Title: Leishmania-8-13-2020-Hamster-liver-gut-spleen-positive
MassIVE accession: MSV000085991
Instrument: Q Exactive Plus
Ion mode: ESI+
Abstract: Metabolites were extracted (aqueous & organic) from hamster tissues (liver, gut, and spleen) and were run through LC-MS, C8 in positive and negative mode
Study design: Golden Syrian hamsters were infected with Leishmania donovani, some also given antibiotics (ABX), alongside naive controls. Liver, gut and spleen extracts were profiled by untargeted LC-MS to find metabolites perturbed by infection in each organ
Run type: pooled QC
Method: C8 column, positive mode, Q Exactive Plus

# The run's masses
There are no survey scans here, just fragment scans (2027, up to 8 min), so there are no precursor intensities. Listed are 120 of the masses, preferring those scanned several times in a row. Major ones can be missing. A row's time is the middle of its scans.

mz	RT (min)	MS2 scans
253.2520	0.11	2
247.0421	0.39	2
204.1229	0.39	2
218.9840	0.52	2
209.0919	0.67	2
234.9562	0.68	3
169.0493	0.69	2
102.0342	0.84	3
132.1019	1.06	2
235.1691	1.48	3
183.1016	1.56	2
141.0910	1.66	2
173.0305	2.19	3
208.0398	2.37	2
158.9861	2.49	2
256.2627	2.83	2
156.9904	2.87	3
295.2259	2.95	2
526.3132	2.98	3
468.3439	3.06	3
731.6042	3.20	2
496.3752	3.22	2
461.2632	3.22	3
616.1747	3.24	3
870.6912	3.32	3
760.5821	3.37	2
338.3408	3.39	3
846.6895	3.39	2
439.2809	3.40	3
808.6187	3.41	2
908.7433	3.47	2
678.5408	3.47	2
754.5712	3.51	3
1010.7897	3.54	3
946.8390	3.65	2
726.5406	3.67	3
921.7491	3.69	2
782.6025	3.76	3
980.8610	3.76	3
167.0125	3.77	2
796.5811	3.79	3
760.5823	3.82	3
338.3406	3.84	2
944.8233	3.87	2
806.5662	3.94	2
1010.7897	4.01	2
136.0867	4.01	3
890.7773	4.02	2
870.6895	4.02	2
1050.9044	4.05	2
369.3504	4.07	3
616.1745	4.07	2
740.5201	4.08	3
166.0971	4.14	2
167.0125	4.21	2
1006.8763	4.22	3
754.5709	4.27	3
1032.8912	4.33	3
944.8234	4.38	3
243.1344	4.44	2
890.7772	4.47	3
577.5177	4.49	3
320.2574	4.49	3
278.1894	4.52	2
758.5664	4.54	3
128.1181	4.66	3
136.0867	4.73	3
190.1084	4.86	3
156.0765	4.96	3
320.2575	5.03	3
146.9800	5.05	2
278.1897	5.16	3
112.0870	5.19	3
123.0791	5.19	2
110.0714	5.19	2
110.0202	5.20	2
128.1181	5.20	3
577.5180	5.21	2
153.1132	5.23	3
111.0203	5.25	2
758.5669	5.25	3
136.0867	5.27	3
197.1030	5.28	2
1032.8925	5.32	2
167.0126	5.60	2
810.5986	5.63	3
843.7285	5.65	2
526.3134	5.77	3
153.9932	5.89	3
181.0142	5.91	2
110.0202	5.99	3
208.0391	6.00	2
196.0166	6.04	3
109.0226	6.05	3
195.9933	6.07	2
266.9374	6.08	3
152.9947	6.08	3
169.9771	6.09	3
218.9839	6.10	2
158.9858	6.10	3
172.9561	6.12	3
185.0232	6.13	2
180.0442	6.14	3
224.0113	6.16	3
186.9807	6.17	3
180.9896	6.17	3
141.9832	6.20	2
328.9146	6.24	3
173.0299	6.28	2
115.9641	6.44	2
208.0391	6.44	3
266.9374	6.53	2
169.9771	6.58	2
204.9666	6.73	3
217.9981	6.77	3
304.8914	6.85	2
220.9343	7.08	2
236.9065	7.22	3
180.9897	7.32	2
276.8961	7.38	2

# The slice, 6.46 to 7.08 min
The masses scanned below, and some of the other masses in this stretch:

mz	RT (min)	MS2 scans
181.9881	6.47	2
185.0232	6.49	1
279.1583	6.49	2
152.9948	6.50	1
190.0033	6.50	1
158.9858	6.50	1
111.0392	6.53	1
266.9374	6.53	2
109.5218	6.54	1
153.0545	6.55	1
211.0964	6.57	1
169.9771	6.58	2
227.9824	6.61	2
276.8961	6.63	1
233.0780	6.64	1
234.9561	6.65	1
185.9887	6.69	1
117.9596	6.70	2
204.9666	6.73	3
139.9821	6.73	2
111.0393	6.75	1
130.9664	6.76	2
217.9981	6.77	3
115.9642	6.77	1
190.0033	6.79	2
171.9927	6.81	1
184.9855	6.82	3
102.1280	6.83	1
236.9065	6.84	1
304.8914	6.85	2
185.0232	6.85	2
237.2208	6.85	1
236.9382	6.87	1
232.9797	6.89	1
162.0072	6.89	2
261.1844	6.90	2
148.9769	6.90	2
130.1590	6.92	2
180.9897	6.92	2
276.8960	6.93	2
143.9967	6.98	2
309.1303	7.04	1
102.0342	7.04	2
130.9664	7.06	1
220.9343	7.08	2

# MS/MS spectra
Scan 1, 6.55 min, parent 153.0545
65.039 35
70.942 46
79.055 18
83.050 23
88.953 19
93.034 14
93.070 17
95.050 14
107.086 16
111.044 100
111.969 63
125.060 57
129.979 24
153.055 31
Ion formula C8H9O3+; adduct and structure open. Estimated probability 0.99.
Fragment ions:
m/z 65.039 C5H5+ loss of C3H4O3
m/z 79.055 C6H7+ loss of C2H2O3
m/z 83.050 C5H7O+ loss of C3H2O2
m/z 93.034 C6H5O+ loss of C2H4O2
m/z 95.050 C6H7O+ loss of C2H2O2
m/z 111.044 C6H7O2+ loss of C2H2O
m/z 125.060 C7H9O2+ loss of CO
m/z 153.055 C8H9O3+ (precursor)

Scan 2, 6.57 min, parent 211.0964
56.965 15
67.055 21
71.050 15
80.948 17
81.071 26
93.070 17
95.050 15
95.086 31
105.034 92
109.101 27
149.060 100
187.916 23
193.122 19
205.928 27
C11H15O4+; most likely C11H14O4 as [M+H]+. No structure assigned. Estimated probability 0.99. Likely class: Benzene and substituted derivatives.
Ranked candidates for C11H14O4 [M+H]+:
2-(2-Hydroxyethoxy)ethyl benzoate, O=C(OCCOCCO)c1ccccc1, p=0.37
not listed, p=0.63
Fragment ions:
m/z 67.055 C5H7+
m/z 71.050 C4H7O+
m/z 81.071 C6H9+
m/z 93.070 C7H9+
m/z 95.050 C6H7O+
m/z 95.086 C7H11+
m/z 105.034 C7H5O+
m/z 109.101 C8H13+
m/z 149.060 C9H9O2+ loss of C2H6O2

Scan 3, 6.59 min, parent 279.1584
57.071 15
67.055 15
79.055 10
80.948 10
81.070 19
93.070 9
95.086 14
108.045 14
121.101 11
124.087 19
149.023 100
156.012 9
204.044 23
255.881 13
Ion formula C16H23O4+; adduct and structure open. Estimated probability 1.00. Likely class: Benzene and substituted derivatives.
Ranked candidates for C16H22O4 [M+H]+:
Dibutyl phthalate, CCCCOC(=O)c1ccccc1C(=O)OCCCC, p=0.14
Diisobutyl phthalate, CC(C)COC(=O)c1ccccc1C(=O)OCC(C)C, p=0.06
Octyl hydrogen phthalate, CCCCCCCCOC(=O)c1ccccc1C(=O)O, p=0.04
Butyl isobutyl phthalate, CCCCOC(=O)c1ccccc1C(=O)OCC(C)C, p=0.03
not listed, p=0.73
Fragment ions:
m/z 57.071 C4H9+
m/z 67.055 C5H7+
m/z 79.055 C6H7+
m/z 81.070 C6H9+
m/z 93.070 C7H9+
m/z 95.086 C7H11+
m/z 121.101 C9H13+
m/z 149.023 C8H5O3+

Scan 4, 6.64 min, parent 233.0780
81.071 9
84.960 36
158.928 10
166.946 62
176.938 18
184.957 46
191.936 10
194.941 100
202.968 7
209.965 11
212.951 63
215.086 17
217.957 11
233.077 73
Appears at about the same time as scan 2, and together they fit one molecule, C11H14O4, as [M+H]+ there and [M+Na]+ here. From this scan alone: Small ions: 81.071 C6H9+. Formula: undetermined. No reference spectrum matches.

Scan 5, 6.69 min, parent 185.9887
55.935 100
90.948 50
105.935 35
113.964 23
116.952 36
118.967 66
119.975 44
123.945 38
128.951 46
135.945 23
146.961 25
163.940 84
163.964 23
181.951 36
Likely inorganic or metal-containing ion. Estimated probability 0.80.

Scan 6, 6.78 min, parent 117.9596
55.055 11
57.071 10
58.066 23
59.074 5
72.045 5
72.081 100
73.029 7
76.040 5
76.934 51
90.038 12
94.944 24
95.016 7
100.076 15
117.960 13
Formula: undetermined. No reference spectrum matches.

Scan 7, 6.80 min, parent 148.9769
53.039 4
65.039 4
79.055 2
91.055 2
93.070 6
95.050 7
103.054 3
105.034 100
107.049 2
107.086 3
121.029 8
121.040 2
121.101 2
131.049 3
Formula: undetermined. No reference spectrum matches.

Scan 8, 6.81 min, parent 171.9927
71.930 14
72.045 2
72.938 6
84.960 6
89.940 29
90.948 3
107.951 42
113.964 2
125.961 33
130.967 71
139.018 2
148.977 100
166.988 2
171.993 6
Likely inorganic or metal-containing ion. Estimated probability 0.80.

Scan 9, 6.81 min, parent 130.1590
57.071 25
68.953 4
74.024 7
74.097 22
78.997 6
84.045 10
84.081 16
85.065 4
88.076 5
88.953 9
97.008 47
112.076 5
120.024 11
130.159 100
Best ion formula, uncertain: C8H20N+.

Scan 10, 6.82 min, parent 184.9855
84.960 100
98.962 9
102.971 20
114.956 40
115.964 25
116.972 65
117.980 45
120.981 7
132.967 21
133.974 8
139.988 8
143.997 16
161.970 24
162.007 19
Likely inorganic or metal-containing ion. Estimated probability 0.80.

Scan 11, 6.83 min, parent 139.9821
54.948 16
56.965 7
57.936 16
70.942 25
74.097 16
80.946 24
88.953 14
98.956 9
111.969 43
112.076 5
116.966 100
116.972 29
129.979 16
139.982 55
Likely inorganic or metal-containing ion. Estimated probability 0.80.

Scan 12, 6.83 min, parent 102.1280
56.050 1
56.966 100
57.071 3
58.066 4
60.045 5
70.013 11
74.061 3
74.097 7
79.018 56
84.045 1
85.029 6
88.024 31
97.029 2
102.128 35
Best ion formula, uncertain: C6H16N+. A better scan would help confirm this. Some main peaks are unassigned, so the spectrum may be mixed.

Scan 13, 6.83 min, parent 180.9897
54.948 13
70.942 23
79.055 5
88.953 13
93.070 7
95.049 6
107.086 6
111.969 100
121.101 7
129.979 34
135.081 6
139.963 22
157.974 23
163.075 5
Likely inorganic or metal-containing ion. A better scan would help confirm this. Estimated probability 0.78.

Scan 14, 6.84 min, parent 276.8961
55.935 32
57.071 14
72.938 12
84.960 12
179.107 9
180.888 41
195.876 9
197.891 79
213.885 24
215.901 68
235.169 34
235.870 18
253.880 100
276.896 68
Likely inorganic or metal-containing ion. Estimated probability 0.80.

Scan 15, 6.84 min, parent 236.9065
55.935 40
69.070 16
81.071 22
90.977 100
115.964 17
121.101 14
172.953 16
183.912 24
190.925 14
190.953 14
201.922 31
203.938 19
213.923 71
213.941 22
Likely inorganic or metal-containing ion. Estimated probability 0.65.

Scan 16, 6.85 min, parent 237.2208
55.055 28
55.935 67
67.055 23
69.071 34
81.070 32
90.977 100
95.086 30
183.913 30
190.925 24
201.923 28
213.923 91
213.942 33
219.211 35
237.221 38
Ion formula C16H29O+; adduct and structure open.

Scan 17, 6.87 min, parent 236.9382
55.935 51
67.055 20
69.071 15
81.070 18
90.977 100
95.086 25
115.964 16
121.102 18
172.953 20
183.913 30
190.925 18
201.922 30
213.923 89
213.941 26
Likely inorganic or metal-containing ion. A better scan would help confirm this. Estimated probability 0.78.

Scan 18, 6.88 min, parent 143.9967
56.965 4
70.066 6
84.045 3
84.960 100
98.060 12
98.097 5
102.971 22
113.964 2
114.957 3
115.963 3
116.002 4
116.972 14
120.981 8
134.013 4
Likely inorganic or metal-containing ion. Estimated probability 0.80.

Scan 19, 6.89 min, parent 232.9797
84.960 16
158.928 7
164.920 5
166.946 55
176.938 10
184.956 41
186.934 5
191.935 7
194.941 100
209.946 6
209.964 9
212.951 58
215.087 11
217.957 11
Likely inorganic or metal-containing ion. Estimated probability 0.80.

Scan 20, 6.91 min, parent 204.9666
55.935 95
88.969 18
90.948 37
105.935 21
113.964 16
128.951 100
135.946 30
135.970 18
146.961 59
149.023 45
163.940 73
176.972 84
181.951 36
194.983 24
Likely inorganic or metal-containing ion. Estimated probability 0.80.

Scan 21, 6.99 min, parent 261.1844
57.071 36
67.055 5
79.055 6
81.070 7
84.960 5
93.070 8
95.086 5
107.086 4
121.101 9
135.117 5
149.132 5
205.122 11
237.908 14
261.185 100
Ion formula C17H25O2+; adduct and structure open. Estimated probability 0.95.
Fragment ions:
m/z 57.071 C4H9+
m/z 67.055 C5H7+
m/z 79.055 C6H7+
m/z 81.070 C6H9+
m/z 93.070 C7H9+
m/z 95.086 C7H11+
m/z 107.086 C8H11+
m/z 121.101 C9H13+
m/z 135.117 C10H15+
m/z 149.132 C11H17+
m/z 205.122 C13H17O2+ loss of C4H8
m/z 261.185 C17H25O2+ (precursor)

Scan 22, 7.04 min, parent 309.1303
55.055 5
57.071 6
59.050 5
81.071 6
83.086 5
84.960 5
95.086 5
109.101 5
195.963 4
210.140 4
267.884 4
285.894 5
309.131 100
Best ion formula, uncertain: C11H21N2O8+. This spectrum alone may not be enough to confirm it. Estimated probability 0.56.
Ranked candidates for C11H20N2O8 [M+H]+:
NC(=O)CCC(NCC(=O)C(O)C(O)C(O)CO)C(=O)O, p=0.26
not listed, p=0.74
Fragment ions:
m/z 55.055 C4H7+
m/z 57.071 C4H9+
m/z 59.050 C3H7O+
m/z 81.071 C6H9+
m/z 83.086 C6H11+
m/z 95.086 C7H11+
m/z 109.101 C8H13+
m/z 309.131 C11H21N2O8+ (precursor)

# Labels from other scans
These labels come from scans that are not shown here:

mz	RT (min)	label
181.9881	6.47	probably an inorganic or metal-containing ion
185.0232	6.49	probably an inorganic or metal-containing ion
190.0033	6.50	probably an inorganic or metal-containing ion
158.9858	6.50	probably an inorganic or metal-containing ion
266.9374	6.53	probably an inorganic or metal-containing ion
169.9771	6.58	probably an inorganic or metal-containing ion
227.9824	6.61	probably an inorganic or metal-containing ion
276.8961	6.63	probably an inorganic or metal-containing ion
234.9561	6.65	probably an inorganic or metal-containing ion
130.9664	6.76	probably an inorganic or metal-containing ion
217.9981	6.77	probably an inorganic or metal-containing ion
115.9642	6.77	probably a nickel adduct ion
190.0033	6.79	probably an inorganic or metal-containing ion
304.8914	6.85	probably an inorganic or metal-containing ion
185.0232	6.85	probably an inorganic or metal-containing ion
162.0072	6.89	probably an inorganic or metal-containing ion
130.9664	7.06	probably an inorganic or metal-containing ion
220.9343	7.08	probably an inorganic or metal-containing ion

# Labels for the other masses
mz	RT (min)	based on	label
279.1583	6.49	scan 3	C16H23O4+
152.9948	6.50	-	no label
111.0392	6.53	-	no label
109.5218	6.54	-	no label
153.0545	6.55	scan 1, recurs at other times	C8H9O3+ (perhaps background, or a peak's tail)
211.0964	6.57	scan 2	probably C11H14O4 [M+H]+
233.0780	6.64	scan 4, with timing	probably [M+Na]+ of the molecule that gives 211.0964 (C11H14O4)
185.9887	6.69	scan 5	probably an inorganic or metal-containing ion
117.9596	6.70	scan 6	no label
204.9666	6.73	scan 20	probably an inorganic or metal-containing ion
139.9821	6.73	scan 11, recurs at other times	probably an inorganic or metal-containing ion (perhaps background, or a peak's tail)
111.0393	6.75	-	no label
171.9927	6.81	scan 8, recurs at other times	probably an inorganic or metal-containing ion (perhaps background, or a peak's tail)
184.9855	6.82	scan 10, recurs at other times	probably an inorganic or metal-containing ion (perhaps background, or a peak's tail)
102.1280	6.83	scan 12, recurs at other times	tentatively C6H16N+ (the spectrum may be mixed) (perhaps background, or a peak's tail)
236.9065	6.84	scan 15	probably an inorganic or metal-containing ion
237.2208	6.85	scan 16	probably C16H29O+
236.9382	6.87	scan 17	probably an inorganic or metal-containing ion
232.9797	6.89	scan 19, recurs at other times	probably an inorganic or metal-containing ion (perhaps background, or a peak's tail)
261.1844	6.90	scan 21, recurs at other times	C17H25O2+ (perhaps background, or a peak's tail)
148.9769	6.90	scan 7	no label
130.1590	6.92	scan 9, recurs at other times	tentatively C8H20N+ (perhaps background, or a peak's tail)
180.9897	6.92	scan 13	probably an inorganic or metal-containing ion
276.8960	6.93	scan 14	probably an inorganic or metal-containing ion
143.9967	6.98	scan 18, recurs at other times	probably an inorganic or metal-containing ion (perhaps background, or a peak's tail)
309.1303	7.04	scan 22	tentatively C11H21N2O8+
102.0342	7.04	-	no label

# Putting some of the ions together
- At 6.57 min, 2 masses probably come from one molecule, C11H14O4: 211.0964 [M+H]+ and 233.0780 [M+Na]+.